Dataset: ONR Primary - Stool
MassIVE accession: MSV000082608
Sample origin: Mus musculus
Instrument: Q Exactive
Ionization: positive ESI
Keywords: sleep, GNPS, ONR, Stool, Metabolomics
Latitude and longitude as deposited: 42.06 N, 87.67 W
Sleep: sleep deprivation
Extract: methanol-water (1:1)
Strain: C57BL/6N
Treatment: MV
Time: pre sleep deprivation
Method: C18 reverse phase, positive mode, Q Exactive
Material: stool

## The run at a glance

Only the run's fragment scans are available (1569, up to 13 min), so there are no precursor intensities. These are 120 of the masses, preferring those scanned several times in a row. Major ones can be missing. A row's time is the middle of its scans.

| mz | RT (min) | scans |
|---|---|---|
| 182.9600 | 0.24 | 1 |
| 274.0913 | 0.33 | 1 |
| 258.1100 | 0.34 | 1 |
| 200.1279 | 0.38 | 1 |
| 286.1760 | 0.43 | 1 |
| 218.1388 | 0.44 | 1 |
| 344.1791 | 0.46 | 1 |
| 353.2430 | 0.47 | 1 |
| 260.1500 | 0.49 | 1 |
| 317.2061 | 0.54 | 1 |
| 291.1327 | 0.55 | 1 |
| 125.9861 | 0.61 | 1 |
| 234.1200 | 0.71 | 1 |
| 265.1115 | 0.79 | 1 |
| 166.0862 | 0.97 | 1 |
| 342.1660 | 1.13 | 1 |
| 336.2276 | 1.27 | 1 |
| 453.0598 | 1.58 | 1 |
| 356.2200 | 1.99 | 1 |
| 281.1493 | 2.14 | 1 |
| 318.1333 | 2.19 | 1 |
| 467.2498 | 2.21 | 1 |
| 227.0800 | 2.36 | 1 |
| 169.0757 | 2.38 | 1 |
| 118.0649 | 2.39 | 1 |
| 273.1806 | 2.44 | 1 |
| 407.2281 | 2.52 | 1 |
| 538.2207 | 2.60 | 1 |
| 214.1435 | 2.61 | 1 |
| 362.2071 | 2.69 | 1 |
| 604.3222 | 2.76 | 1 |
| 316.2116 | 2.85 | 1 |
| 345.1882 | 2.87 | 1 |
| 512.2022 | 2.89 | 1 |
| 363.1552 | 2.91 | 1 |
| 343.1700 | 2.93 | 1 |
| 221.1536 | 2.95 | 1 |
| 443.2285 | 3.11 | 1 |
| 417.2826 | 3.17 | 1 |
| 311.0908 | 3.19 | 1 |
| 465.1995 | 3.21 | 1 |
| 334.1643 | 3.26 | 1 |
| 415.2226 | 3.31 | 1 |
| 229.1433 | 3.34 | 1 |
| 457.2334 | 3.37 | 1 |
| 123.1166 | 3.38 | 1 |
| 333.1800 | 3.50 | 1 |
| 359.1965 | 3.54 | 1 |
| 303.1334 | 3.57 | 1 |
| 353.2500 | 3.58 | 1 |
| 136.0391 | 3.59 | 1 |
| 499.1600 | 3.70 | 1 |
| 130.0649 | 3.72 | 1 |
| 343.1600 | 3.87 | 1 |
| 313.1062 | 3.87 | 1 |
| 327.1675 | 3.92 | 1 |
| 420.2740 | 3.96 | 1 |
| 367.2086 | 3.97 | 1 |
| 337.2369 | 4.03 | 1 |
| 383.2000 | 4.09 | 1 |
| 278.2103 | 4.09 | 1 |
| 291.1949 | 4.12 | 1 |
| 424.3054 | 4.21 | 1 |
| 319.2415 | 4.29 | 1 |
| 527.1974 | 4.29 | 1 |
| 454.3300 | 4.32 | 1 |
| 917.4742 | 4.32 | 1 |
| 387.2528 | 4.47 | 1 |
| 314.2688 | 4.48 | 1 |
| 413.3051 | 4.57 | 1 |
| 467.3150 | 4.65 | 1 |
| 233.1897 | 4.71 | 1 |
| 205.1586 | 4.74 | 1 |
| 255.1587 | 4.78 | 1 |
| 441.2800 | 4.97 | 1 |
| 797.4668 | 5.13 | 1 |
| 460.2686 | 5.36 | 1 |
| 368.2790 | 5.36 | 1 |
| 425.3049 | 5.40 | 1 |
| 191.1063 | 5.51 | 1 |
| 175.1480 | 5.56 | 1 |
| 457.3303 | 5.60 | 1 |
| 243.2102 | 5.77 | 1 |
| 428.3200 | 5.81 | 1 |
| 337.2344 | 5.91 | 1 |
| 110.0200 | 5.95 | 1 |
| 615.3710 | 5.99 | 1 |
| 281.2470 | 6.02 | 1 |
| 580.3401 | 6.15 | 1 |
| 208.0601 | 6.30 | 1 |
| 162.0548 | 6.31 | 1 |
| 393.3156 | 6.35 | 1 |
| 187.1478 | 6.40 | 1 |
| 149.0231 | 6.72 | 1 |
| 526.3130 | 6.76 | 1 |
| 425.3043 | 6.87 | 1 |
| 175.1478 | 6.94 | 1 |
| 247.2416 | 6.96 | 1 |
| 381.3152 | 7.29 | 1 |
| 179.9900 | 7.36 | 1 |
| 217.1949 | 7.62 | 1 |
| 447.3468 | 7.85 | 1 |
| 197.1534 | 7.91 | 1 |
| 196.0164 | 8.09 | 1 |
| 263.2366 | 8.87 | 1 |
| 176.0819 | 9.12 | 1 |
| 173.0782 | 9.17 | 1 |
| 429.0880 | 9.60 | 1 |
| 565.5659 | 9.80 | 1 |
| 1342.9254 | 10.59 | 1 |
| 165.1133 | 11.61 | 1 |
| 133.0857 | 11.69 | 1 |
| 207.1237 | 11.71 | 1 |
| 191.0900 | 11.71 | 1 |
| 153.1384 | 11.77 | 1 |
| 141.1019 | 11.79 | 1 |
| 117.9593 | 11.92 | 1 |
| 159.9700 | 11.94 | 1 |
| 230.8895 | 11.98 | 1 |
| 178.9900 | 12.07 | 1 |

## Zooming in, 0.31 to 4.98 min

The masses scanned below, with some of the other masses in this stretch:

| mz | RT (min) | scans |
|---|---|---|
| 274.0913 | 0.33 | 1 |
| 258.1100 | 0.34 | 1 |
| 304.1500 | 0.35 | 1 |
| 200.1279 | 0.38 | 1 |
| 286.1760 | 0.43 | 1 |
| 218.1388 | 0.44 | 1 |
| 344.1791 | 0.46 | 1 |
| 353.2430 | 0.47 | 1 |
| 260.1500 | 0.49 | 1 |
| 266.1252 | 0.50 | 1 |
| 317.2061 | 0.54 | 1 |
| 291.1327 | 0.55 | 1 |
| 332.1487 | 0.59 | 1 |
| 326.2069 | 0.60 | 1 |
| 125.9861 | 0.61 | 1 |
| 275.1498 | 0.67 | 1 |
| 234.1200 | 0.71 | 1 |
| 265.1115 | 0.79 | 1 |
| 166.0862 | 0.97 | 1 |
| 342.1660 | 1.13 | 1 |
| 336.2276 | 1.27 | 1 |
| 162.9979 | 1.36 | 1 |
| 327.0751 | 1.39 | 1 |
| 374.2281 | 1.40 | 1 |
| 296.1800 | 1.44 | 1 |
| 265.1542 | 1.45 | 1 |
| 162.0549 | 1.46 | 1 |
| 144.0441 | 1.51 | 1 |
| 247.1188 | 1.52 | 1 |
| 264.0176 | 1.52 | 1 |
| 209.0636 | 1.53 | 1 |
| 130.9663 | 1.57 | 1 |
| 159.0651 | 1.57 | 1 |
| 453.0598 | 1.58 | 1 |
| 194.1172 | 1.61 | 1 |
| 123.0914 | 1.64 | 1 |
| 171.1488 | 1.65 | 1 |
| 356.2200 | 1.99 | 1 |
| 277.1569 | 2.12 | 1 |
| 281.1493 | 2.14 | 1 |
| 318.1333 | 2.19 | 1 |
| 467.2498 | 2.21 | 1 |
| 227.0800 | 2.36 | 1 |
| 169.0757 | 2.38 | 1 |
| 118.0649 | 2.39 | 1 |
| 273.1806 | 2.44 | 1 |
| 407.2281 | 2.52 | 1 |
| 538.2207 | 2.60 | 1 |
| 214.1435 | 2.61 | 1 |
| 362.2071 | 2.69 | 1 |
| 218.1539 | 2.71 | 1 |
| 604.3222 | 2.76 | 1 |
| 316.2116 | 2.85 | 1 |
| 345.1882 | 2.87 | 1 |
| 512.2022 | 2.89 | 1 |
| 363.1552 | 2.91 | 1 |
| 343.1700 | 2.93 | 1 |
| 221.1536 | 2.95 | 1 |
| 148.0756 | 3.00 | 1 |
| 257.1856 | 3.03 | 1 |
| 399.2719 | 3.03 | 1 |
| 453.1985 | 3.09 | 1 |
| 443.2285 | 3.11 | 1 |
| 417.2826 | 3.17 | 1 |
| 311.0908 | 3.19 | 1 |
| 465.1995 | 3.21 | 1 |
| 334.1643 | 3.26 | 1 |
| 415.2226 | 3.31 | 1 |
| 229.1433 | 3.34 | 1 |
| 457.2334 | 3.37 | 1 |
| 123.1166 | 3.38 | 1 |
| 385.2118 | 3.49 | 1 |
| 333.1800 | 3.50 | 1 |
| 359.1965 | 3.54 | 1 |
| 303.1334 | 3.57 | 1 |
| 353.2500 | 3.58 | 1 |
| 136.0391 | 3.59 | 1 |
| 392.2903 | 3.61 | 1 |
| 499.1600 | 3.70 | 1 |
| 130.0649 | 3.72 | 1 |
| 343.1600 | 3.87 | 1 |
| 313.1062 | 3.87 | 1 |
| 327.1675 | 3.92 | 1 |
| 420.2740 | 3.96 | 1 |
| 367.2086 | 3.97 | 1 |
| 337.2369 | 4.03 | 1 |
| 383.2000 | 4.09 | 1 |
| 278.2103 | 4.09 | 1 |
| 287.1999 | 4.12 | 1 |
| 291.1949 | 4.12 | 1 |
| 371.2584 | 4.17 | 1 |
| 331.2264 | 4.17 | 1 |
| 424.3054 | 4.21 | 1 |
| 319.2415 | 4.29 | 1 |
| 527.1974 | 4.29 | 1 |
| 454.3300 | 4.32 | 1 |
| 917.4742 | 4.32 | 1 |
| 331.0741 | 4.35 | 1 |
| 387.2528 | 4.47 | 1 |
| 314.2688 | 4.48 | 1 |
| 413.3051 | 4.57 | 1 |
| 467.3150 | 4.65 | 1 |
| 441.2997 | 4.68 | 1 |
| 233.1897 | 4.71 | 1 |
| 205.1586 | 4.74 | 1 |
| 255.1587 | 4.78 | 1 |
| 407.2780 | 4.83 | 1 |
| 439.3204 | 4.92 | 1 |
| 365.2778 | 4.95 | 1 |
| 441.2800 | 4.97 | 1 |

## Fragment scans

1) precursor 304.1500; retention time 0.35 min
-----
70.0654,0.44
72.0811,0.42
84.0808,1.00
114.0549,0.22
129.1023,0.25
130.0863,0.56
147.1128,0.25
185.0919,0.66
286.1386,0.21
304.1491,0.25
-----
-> Ion C12H22N3O6+, likely [M+H]+ of C12H21N3O6; structure open.
Annotated peaks: 70.0654: C4H8N+; 72.0811: C4H10N+; 84.0808: C5H10N+; 114.0549: C5H8NO2+; 129.1023: C6H13N2O+; 130.0863: C6H12NO2+; 147.1128: C6H15N2O2+; 185.0919: C8H13N2O3+; 286.1386: C12H20N3O5+ (loss of H2O); 304.1491: precursor

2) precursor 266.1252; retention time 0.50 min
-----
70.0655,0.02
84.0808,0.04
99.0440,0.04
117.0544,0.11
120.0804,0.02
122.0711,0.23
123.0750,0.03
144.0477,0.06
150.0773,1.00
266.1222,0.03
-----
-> Ion C11H16N5O3+, likely [M+H]+ of C11H15N5O3; structure open.
Ranked candidates for C11H15N5O3 [M+H]+: 0.22 N6-Methyl-deoxyadenosine, CNc1ncnc2c1ncn2C1CC(O)C(CO)O1; 0.78 other
Annotated peaks: 84.0808: C5H10N+; 117.0544: C5H9O3+; 122.0711: C6H8N3+; 150.0773: C6H8N5+; 266.1222: precursor

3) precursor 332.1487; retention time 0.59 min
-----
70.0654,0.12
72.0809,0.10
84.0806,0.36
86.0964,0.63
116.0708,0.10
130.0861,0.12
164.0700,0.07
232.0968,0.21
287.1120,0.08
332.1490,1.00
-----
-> Best ion formula, uncertain: C18H22NO5+.
Annotated peaks: 70.0654: C4H8N+; 72.0809: C4H10N+; 84.0806: C5H10N+; 86.0964: C5H12N+; 116.0708: C5H10NO2+; 130.0861: C6H12NO2+; 164.0700: C9H10NO2+; 232.0968: C13H14NO3+; 332.1490: precursor

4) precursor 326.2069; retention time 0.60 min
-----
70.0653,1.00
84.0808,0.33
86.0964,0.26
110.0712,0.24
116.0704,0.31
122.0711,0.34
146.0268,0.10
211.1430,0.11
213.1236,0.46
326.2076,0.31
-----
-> Ion C16H28N3O4+, likely [M+H]+ of C16H27N3O4; structure open.
Ranked candidates for C16H27N3O4 [M+H]+: 0.15 Ile-Pro-Pro, CCC(C)C(N)C(=O)N1CCCC1C(=O)N1CCCC1C(=O)O; 0.13 Leu-Pro-Pro, CC(C)CC(N)C(=O)N1CCCC1C(=O)N1CCCC1C(=O)O; 0.72 other
Annotated peaks: 70.0653: C4H8N+; 84.0808: C5H10N+; 86.0964: C5H12N+; 110.0712: C5H8N3+; 116.0704: C5H10NO2+; 122.0711: C6H8N3+; 211.1430: C11H19N2O2+; 213.1236: C10H17N2O3+; 326.2076: precursor

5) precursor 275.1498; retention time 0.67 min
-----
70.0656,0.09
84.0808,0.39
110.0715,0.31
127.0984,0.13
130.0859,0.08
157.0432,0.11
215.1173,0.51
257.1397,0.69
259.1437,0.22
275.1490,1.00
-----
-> The ion is C14H19N4O2+.
Annotated peaks: 70.0656: C4H8N+; 84.0808: C5H10N+; 110.0715: C5H8N3+; 127.0984: C5H11N4+; 130.0859: C6H12NO2+; 215.1173: C13H15N2O+ (loss of CH4N2O); 257.1397: C14H17N4O+ (loss of H2O); 275.1490: precursor

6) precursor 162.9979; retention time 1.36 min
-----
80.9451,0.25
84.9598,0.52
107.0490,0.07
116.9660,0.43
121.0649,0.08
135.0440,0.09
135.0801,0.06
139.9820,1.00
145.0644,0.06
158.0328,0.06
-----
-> Reads as inorganic or metal-containing ion.

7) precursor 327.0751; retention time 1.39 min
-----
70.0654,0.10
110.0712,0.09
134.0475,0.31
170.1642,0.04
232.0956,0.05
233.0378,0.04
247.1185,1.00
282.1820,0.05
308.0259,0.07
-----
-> Best ion formula, uncertain: C12H15N4O5S+.
Annotated peaks: 70.0654: C4H8N+; 110.0712: C5H8N3+; 134.0475: C7H6N2O+•; 233.0378: C11H9N2O2S+ (loss of CH6N2O3); 247.1185: C12H15N4O2+ (loss of SO3)

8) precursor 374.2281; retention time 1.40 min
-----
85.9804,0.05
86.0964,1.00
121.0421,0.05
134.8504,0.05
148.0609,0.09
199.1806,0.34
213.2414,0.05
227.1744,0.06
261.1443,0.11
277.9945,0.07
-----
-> Ion C17H32N3O6+, likely [M+H]+ of C17H31N3O6; structure open.
Ranked candidates for C17H31N3O6 [M+H]+: 0.06 Ile-Ile-Glu, CCC(C)C(N)C(=O)NC(C(=O)NC(CCC(=O)O)C(=O)O)C(C)CC; 0.06 Leu-Leu-Glu, CC(C)CC(N)C(=O)NC(CC(C)C)C(=O)NC(CCC(=O)O)C(=O)O; 0.05 Ile-Leu-Glu, CCC(C)C(N)C(=O)NC(CC(C)C)C(=O)NC(CCC(=O)O)C(=O)O; 0.83 other
Annotated peaks: 86.0964: C5H12N+; 148.0609: C5H10NO4+; 199.1806: C11H23N2O+; 227.1744: C12H23N2O2+; 261.1443: C11H21N2O5+

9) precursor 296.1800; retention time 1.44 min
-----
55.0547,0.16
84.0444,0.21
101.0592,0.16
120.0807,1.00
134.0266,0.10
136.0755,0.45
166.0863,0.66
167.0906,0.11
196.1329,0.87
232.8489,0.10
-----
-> Small ions: 136.0755 C8H10NO+, 120.0807 C8H10N+, 84.0444 C4H6NO+, 55.0547 C4H7+. Often a marker: 136.0755 (tyrosine immonium), 120.0807 (phenylalanine immonium), 84.0444 (glutamate or glutamine fragment); isomers are possible. Formula: undetermined. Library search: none.

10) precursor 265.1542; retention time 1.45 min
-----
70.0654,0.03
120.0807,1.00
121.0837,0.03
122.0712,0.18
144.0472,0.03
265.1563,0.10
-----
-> [M+H]+ of C14H20N2O3; probably Phenylalanylvaline, CC(C)C(NC(=O)C(N)Cc1ccccc1)C(=O)O or a near isomer. Likely class: Carboxylic acids and derivatives.
Annotated peaks: 120.0807: C8H10N+; 265.1563: precursor

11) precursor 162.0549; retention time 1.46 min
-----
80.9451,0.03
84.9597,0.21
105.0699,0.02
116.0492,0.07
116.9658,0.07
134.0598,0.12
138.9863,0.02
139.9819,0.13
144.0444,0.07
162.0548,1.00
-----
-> Best ion formula, uncertain: C9H8NO2+.

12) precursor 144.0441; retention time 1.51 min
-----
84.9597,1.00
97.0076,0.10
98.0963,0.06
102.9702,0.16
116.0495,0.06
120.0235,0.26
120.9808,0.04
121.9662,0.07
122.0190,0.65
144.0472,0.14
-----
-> Best ion formula, uncertain: C9H6NO+. This scan alone may not settle the call. Some main peaks are unassigned, so the spectrum may be mixed.

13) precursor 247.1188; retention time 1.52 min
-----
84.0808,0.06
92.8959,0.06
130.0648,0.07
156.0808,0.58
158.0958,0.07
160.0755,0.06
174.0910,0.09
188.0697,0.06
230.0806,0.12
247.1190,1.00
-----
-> Tentative formulas, best first: C12H15N4O2+ 0.86. Under C12H15N4O2+: assigned product ions: 188.0697 C11H10NO2+, 174.0910 C11H12NO+, 160.0755 C10H10NO+, 158.0958 C11H12N+, 156.0808 C11H10N+, 130.0648 C9H8N+, 84.0808 C5H10N+. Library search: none.

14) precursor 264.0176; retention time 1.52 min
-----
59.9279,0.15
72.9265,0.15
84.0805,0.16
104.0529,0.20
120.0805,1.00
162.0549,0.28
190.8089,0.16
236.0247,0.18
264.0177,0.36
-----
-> Tentative formulas, best first: C10H12Cl2NO3+ 0.10. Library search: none.

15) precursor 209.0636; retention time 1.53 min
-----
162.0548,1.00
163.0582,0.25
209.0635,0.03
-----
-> Ion C10H10NO4+, likely [M+H]+ of C10H9NO4; structure open. The selected precursor is its M+1 isotope peak.

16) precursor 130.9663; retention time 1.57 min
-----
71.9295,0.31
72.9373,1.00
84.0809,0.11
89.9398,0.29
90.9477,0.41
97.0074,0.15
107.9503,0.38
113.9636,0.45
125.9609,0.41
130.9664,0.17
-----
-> Reads as inorganic or metal-containing ion.

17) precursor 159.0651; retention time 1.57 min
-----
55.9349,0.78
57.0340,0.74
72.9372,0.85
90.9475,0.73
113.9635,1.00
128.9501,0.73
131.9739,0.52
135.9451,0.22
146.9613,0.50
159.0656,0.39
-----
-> Best ion formula, uncertain: C7H11O4+. This scan alone may not settle the call. Some main peaks are unassigned, so the spectrum may be mixed.

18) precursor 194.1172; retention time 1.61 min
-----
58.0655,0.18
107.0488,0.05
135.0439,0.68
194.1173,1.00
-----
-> Ion C11H16NO2+, likely [M]+ of C11H16NO2; structure open.
Ranked candidates for C11H16NO2 [M]+: 0.50 (4-carboxyphenyl)methyl-trimethylazanium, C[N+](C)(C)Cc1ccc(C(=O)O)cc1; 0.06 (3-carboxyphenyl)methyl-trimethylazanium, C[N+](C)(C)Cc1cccc(C(=O)O)c1; 0.44 other
Annotated peaks: 58.0655: C3H8N+; 107.0488: C7H7O+ (loss of C4H9NO); 135.0439: C8H7O2+ (loss of C3H9N); 194.1173: precursor

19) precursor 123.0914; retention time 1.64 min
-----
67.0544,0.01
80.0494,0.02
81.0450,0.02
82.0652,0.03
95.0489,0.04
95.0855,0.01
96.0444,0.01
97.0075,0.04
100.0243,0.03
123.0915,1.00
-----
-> Best ion formula, uncertain: C7H11N2+.

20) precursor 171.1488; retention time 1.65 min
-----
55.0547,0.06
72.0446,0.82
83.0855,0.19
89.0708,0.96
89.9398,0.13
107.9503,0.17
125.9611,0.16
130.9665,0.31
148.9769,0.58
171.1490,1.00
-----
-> [M+H]+ of C9H18N2O; best candidate, uncertain: 3-Cyclohexyl-1,1-dimethylurea, CN(C)C(=O)NC1CCCCC1.
Ranked candidates for C9H18N2O [M+H]+: 0.60 3-Cyclohexyl-1,1-dimethylurea, CN(C)C(=O)NC1CCCCC1; 0.40 other
Annotated peaks: 55.0547: C4H7+; 72.0446: C3H6NO+ (loss of C6H13N); 83.0855: C6H11+ (loss of C3H8N2O); 89.0708: C3H9N2O+ (loss of C6H10); 171.1490: precursor

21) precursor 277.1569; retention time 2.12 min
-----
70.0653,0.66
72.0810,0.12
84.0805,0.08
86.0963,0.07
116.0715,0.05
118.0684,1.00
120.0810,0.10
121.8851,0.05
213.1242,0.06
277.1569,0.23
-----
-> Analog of Met-Leu (CSCCC(N)C(=O)NC(CC(C)C)C(=O)O); mass difference +14.0157, +CH2. Likely C12H24N2O3S, observed as [M+H]+. Most simply one more CH2 (methylated form or homolog), position undetermined. The formula is firmer than the structure.
Annotated peaks: 70.0653: C4H8N+; 84.0805: C5H10N+; 86.0963: C5H12N+; 116.0715: C5H10NO2+; 118.0684: C5H12NS+; 120.0810: C8H10N+; 277.1569: precursor

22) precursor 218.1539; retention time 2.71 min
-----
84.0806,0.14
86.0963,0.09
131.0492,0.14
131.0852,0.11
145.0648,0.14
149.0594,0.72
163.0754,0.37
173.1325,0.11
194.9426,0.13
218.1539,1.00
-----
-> Best ion formula, uncertain: C14H20NO+.

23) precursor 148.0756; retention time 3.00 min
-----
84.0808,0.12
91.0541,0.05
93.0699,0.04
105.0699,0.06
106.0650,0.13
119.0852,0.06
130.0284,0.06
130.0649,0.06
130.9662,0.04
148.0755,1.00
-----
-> The ion is C9H10NO+.
Ranked candidates for C9H9NO [M+H]+: 0.38 O=C1CCc2ccccc2N1; 0.05 2,3-dihydro-1H-quinolin-4-one, O=C1CCNc2ccccc21; 0.57 other
Annotated peaks: 91.0541: C7H7+ (loss of C2H3NO); 93.0699: C7H9+ (loss of C2HNO); 105.0699: C8H9+ (loss of HNCO); 106.0650: C7H8N+ (loss of C2H2O); 130.0649: C9H8N+ (loss of H2O); 148.0755: precursor

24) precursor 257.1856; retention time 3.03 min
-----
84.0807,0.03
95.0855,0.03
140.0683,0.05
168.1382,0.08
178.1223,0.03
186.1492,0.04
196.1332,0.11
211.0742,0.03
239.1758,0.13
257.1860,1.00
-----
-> The ion is C13H25N2O3+.
Annotated peaks: 84.0807: C5H10N+; 95.0855: C7H11+; 168.1382: C10H18NO+ (loss of C3H7NO2); 178.1223: C11H16NO+; 186.1492: C10H20NO2+ (loss of C3H5NO); 196.1332: C11H18NO2+ (loss of C2H7NO); 239.1758: C13H23N2O2+ (loss of H2O); 257.1860: precursor

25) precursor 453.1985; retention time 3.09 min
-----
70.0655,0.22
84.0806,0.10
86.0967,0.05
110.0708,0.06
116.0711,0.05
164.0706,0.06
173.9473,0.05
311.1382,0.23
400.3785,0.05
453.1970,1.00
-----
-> Ion C23H30N2NaO6+, likely [M+Na]+ of C23H30N2O6; structure open. Likely class: Phenols. This ion alone may not settle the call.
Annotated peaks: 70.0655: C4H8N+; 84.0806: C5H10N+; 86.0967: C5H12N+; 116.0711: C5H10NO2+; 164.0706: C9H10NO2+; 311.1382: C18H19N2O3+; 453.1970: precursor

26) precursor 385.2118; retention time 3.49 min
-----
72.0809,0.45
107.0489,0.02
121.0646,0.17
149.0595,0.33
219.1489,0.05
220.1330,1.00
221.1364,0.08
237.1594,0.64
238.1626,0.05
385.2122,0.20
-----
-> The ion is C22H29N2O4+.
Annotated peaks: 72.0809: C4H10N+; 121.0646: C8H9O+; 149.0595: C9H9O2+; 219.1489: C13H19N2O+; 220.1330: C13H18NO2+; 237.1594: C13H21N2O2+; 385.2122: precursor

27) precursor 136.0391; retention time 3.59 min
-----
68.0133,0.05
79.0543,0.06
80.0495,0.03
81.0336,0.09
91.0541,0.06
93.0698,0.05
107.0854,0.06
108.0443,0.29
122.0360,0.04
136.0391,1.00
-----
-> The ion is C7H6NO2+.
Annotated peaks: 68.0133: C3H2NO+ (loss of C4H4O); 80.0495: C5H6N+ (loss of C2O2); 81.0336: C5H5O+ (loss of C2HNO); 108.0443: C6H6NO+ (loss of CO); 136.0391: precursor

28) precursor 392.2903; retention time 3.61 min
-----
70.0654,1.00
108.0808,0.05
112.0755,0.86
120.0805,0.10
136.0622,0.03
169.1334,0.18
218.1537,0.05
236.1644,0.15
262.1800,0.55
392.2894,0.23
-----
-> Level 4: C22H37N3O3 | [M+H]+.
Annotated peaks: 70.0654: C4H8N+; 108.0808: C7H10N+; 112.0755: C6H10NO+; 120.0805: C8H10N+; 169.1334: C9H17N2O+; 218.1537: C14H20NO+; 236.1644: C14H22NO2+; 262.1800: C16H24NO2+; 392.2894: precursor

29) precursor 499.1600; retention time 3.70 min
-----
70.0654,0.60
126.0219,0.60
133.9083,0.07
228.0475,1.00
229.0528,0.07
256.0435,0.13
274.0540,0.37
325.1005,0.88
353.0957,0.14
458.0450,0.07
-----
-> Small ions: 70.0654 C4H8N+. Often a marker: 70.0654 (proline immonium); isomers are possible. Formula: undetermined. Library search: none.

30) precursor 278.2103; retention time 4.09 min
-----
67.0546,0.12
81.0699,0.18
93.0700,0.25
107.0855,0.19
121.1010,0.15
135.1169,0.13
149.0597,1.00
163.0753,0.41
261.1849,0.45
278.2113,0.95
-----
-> The ion is C17H28NO2+.
Annotated peaks: 67.0546: C5H7+; 81.0699: C6H9+; 93.0700: C7H9+; 107.0855: C8H11+; 121.1010: C9H13+; 135.1169: C10H15+; 149.0597: C9H9O2+; 163.0753: C10H11O2+; 261.1849: C17H25O2+ (loss of NH3); 278.2113: precursor

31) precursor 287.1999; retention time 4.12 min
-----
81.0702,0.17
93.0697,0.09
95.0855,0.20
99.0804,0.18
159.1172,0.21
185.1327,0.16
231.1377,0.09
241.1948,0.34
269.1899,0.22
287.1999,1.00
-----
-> Precursor loses H2O to 269.1899, CH2O2 to 241.1948, C4H8 to 231.1377. Small ions: 159.1172 C12H15+, 99.0804 C6H11O+, 95.0855 C7H11+, 93.0697 C7H9+, 81.0702 C6H9+. Formula: undetermined. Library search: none.

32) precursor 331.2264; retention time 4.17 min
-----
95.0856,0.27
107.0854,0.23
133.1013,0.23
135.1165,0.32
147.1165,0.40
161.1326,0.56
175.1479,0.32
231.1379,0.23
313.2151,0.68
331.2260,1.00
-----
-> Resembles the [M+H-H2O]+ spectrum of Androsterone (CC12CCC3C(CCC4CC(O)CCC43C)C1CCC2=O, m/z 273.2213); the precursor differs by +C2H2O2. Ion formula C21H31O3+. The link is tentative.
Annotated peaks: 95.0856: C7H11+; 107.0854: C8H11+; 133.1013: C10H13+; 135.1165: C10H15+; 147.1165: C11H15+; 161.1326: C12H17+; 175.1479: C13H19+; 231.1379: C15H19O2+; 313.2151: C21H29O2+ (loss of H2O); 331.2260: precursor

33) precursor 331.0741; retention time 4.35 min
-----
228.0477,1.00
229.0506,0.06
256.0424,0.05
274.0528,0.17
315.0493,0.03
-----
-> Best ion formula, uncertain: C16H15N2O4S+.
Ranked candidates for C16H14N2O4S [M+H]+: 0.12 CC(C(=O)NCC(=O)O)c1ccc2oc(-c3cccs3)nc2c1 (in silico); 0.88 other
Annotated peaks: 228.0477: C13H10NOS+; 256.0424: C14H10NO2S+ (loss of C2H5NO2); 274.0528: C14H12NO3S+ (loss of C2H3NO)

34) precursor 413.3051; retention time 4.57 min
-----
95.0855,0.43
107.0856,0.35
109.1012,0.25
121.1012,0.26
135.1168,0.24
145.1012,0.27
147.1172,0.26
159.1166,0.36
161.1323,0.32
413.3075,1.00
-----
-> Level 3: related to the [M+H-H2O]+ ion of Asiatic Acid, CC1CCC2(C(=O)O)CCC3(C)C(=CCC4C5(C)CC(O)C(O)C(C)(CO)C5CCC43C)C2C1C, with -C3H6O (-58.0419 Da). That gives C27H41O3+. The scaffold is a hypothesis.
Annotated peaks: 95.0855: C7H11+; 107.0856: C8H11+; 109.1012: C8H13+; 121.1012: C9H13+; 135.1168: C10H15+; 145.1012: C11H13+; 147.1172: C11H15+; 159.1166: C12H15+; 161.1323: C12H17+; 413.3075: precursor

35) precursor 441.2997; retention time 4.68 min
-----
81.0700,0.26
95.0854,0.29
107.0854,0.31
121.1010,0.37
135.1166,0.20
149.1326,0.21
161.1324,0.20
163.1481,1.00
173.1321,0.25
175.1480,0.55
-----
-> Ion C28H41O4+, likely [M+H]+ of C28H40O4; structure open.
Annotated peaks: 81.0700: C6H9+; 95.0854: C7H11+; 107.0854: C8H11+; 121.1010: C9H13+; 135.1166: C10H15+; 149.1326: C11H17+; 161.1324: C12H17+; 163.1481: C12H19+; 173.1321: C13H17+; 175.1480: C13H19+

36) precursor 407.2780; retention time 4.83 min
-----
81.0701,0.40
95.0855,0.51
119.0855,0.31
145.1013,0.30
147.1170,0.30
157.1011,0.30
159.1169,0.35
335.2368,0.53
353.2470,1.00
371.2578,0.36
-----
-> Ion C24H39O5+, likely [M+H]+ of C24H38O5; structure open.
Ranked candidates for C24H38O5 [M+H]+: 0.14 CC(CCC(=O)O)C1CCC2C3C(=O)C(O)C4CC(O)CCC4(C)C3CCC12C; 0.06 3alpha,12beta-Dihydroxy-11-oxo-5beta-cholan-24-oic Acid, CC(CCC(=O)O)C1CCC2C3CCC4CC(O)CCC4(C)C3C(=O)C(O)C12C; 0.04 7-Ketodeoxycholic acid, CC(CCC(=O)O)C1CCC2C3C(=O)CC4CC(O)CCC4(C)C3CC(O)C12C; 0.04 CC(CCC(=O)O)C1CCC2C3CCC4CC(O)CCC4(C)C3CC(=O)OC12C; 0.72 other
Annotated peaks: 81.0701: C6H9+; 95.0855: C7H11+; 119.0855: C9H11+; 145.1013: C11H13+; 147.1170: C11H15+; 157.1011: C12H13+; 159.1169: C12H15+; 335.2368: C24H31O+; 353.2470: C24H33O2+ (loss of 3 H2O); 371.2578: C24H35O3+ (loss of 2 H2O)

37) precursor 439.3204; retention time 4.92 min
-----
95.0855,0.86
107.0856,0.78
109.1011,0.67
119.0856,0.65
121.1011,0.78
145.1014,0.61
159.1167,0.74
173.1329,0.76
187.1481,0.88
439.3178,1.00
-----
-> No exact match. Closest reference: enoxolone, CC1(C(=O)O)CCC2(C)CCC3(C)C(=CC(=O)C4C5(C)CCC(O)C(C)(C)C5CCC43C)C2C1 ([M+H-H2O]+ 453.3363), shifted by -14.0157 (-CH2). Ion formula C29H43O3+. Treat the relationship as a lead only.
Annotated peaks: 95.0855: C7H11+; 107.0856: C8H11+; 109.1011: C8H13+; 119.0856: C9H11+; 121.1011: C9H13+; 145.1014: C11H13+; 159.1167: C12H15+; 173.1329: C13H17+; 187.1481: C14H19+; 439.3178: precursor

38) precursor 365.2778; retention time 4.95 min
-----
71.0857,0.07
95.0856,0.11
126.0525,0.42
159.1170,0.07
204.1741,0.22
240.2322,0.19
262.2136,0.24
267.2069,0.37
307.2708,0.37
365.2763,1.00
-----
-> The ion is C19H38N2NaO3+. This ion alone may not settle the call.
Annotated peaks: 71.0857: C5H11+; 95.0856: C7H11+; 126.0525: C4H9NNaO2+; 159.1170: C12H15+; 240.2322: C15H30NO+; 262.2136: C15H29NNaO+; 267.2069: C15H27N2O2+; 307.2708: C17H36N2NaO+ (loss of C2H2O2); 365.2763: precursor

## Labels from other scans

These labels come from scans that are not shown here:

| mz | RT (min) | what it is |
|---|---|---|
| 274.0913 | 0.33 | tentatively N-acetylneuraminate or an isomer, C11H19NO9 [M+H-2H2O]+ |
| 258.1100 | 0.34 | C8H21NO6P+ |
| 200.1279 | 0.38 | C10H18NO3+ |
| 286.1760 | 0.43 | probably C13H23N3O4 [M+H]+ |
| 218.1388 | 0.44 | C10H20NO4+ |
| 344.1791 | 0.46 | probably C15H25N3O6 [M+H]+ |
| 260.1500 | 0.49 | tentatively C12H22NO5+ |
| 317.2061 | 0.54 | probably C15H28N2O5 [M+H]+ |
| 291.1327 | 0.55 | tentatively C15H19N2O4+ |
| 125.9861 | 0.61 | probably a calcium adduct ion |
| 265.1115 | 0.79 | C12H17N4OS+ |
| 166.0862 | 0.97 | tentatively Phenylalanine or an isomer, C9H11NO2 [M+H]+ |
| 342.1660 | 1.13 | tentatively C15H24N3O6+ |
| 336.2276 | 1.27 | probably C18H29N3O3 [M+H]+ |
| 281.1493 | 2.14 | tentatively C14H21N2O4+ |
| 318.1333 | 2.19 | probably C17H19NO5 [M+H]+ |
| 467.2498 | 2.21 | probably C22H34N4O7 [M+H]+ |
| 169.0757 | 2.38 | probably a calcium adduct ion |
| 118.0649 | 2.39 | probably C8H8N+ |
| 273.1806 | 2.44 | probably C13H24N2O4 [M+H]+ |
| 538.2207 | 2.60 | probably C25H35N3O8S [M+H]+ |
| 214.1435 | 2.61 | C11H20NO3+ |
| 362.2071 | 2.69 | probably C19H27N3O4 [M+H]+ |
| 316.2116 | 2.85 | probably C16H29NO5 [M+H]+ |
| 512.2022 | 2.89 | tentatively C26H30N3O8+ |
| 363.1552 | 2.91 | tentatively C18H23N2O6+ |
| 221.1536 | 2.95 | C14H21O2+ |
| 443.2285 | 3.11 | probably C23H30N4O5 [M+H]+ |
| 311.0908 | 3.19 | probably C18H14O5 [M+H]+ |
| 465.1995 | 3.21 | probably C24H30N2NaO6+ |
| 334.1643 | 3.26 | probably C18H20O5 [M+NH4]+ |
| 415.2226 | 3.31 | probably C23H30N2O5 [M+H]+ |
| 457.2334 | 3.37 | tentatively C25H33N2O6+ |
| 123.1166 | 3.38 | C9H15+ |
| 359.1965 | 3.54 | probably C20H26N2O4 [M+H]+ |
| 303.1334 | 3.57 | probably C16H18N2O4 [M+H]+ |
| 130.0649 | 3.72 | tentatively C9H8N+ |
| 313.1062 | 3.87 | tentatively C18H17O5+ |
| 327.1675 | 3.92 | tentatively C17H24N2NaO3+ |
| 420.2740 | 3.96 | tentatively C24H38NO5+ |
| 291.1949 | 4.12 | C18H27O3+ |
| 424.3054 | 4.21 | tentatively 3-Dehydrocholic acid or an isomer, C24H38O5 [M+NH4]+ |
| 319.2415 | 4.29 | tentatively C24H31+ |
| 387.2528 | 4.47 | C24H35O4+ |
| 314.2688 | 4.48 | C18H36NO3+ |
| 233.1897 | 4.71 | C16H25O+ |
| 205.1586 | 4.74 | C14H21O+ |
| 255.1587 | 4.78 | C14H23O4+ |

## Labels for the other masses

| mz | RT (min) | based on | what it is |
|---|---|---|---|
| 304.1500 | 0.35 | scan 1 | probably C12H21N3O6 [M+H]+ |
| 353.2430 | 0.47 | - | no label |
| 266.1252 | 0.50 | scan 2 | probably C11H15N5O3 [M+H]+ |
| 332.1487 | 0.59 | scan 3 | tentatively C18H22NO5+ |
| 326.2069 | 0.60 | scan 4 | probably C16H27N3O4 [M+H]+ |
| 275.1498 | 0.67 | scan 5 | C14H19N4O2+ |
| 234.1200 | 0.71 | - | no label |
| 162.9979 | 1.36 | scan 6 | probably an inorganic or metal-containing ion |
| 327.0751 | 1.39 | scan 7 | tentatively C12H15N4O5S+ |
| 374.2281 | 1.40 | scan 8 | probably C17H31N3O6 [M+H]+ |
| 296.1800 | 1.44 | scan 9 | no label |
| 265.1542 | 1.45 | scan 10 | likely Phenylalanylvaline or an isomer, C14H20N2O3 [M+H]+ |
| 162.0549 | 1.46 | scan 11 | tentatively C9H8NO2+ |
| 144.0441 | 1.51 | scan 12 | tentatively C9H6NO+ (the spectrum may be mixed) |
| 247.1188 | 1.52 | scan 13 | no label |
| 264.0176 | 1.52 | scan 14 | no label |
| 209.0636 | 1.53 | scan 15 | perhaps an isotope peak of C10H10NO4+ |
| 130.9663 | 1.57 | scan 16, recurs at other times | probably an inorganic or metal-containing ion (perhaps background, or a peak's tail) |
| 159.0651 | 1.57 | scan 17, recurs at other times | tentatively C7H11O4+ (the spectrum may be mixed) (perhaps background, or a peak's tail) |
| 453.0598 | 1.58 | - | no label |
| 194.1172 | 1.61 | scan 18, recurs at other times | probably C11H16NO2 [M]+ (perhaps background, or a peak's tail) |
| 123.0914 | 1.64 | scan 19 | tentatively C7H11N2+ |
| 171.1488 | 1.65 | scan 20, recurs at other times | tentatively 3-Cyclohexyl-1,1-dimethylurea, C9H18N2O [M+H]+ (perhaps background, or a peak's tail) |
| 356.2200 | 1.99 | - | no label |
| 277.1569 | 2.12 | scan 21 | probably C12H24N2O3S [M+H]+ |
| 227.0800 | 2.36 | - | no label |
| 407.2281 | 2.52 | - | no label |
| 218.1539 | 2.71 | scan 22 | tentatively C14H20NO+ |
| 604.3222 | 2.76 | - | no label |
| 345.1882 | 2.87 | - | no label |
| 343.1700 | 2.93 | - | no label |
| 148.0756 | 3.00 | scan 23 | C9H10NO+ |
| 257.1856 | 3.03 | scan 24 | C13H25N2O3+ |
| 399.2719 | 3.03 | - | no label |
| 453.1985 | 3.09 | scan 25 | probably C23H30N2O6 [M+Na]+ |
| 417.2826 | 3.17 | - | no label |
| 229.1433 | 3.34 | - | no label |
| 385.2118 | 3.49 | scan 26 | C22H29N2O4+ |
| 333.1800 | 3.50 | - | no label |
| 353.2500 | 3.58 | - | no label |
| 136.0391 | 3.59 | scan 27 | C7H6NO2+ |
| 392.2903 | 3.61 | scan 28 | probably C22H37N3O3 [M+H]+ |
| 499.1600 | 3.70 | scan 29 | no label |
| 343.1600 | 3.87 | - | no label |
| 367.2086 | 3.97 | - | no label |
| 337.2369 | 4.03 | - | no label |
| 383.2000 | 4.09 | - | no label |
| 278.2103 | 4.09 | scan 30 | C17H28NO2+ |
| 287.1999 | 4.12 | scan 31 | no label |
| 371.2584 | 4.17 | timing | probably [M+H-2H2O]+ of the molecule that gives 424.3054 (tentatively 3-Dehydrocholic acid or an isomer) |
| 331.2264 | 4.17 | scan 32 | C21H31O3+ |
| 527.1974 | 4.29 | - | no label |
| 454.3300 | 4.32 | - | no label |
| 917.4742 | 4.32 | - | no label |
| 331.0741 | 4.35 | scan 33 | tentatively C16H15N2O4S+ |
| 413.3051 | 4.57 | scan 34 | C27H41O3+ |
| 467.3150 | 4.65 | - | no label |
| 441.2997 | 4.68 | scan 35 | probably C28H40O4 [M+H]+ |
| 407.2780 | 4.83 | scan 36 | probably C24H38O5 [M+H]+ |
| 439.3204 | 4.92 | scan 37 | C29H43O3+ |
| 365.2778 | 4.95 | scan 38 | probably C19H38N2NaO3+ |
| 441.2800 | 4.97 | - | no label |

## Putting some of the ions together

- At 4.21 min, 2 masses probably come from one molecule, tentatively 3-Dehydrocholic acid or an isomer (C24H38O5): 424.3054 [M+NH4]+ and 371.2584 [M+H-2H2O]+.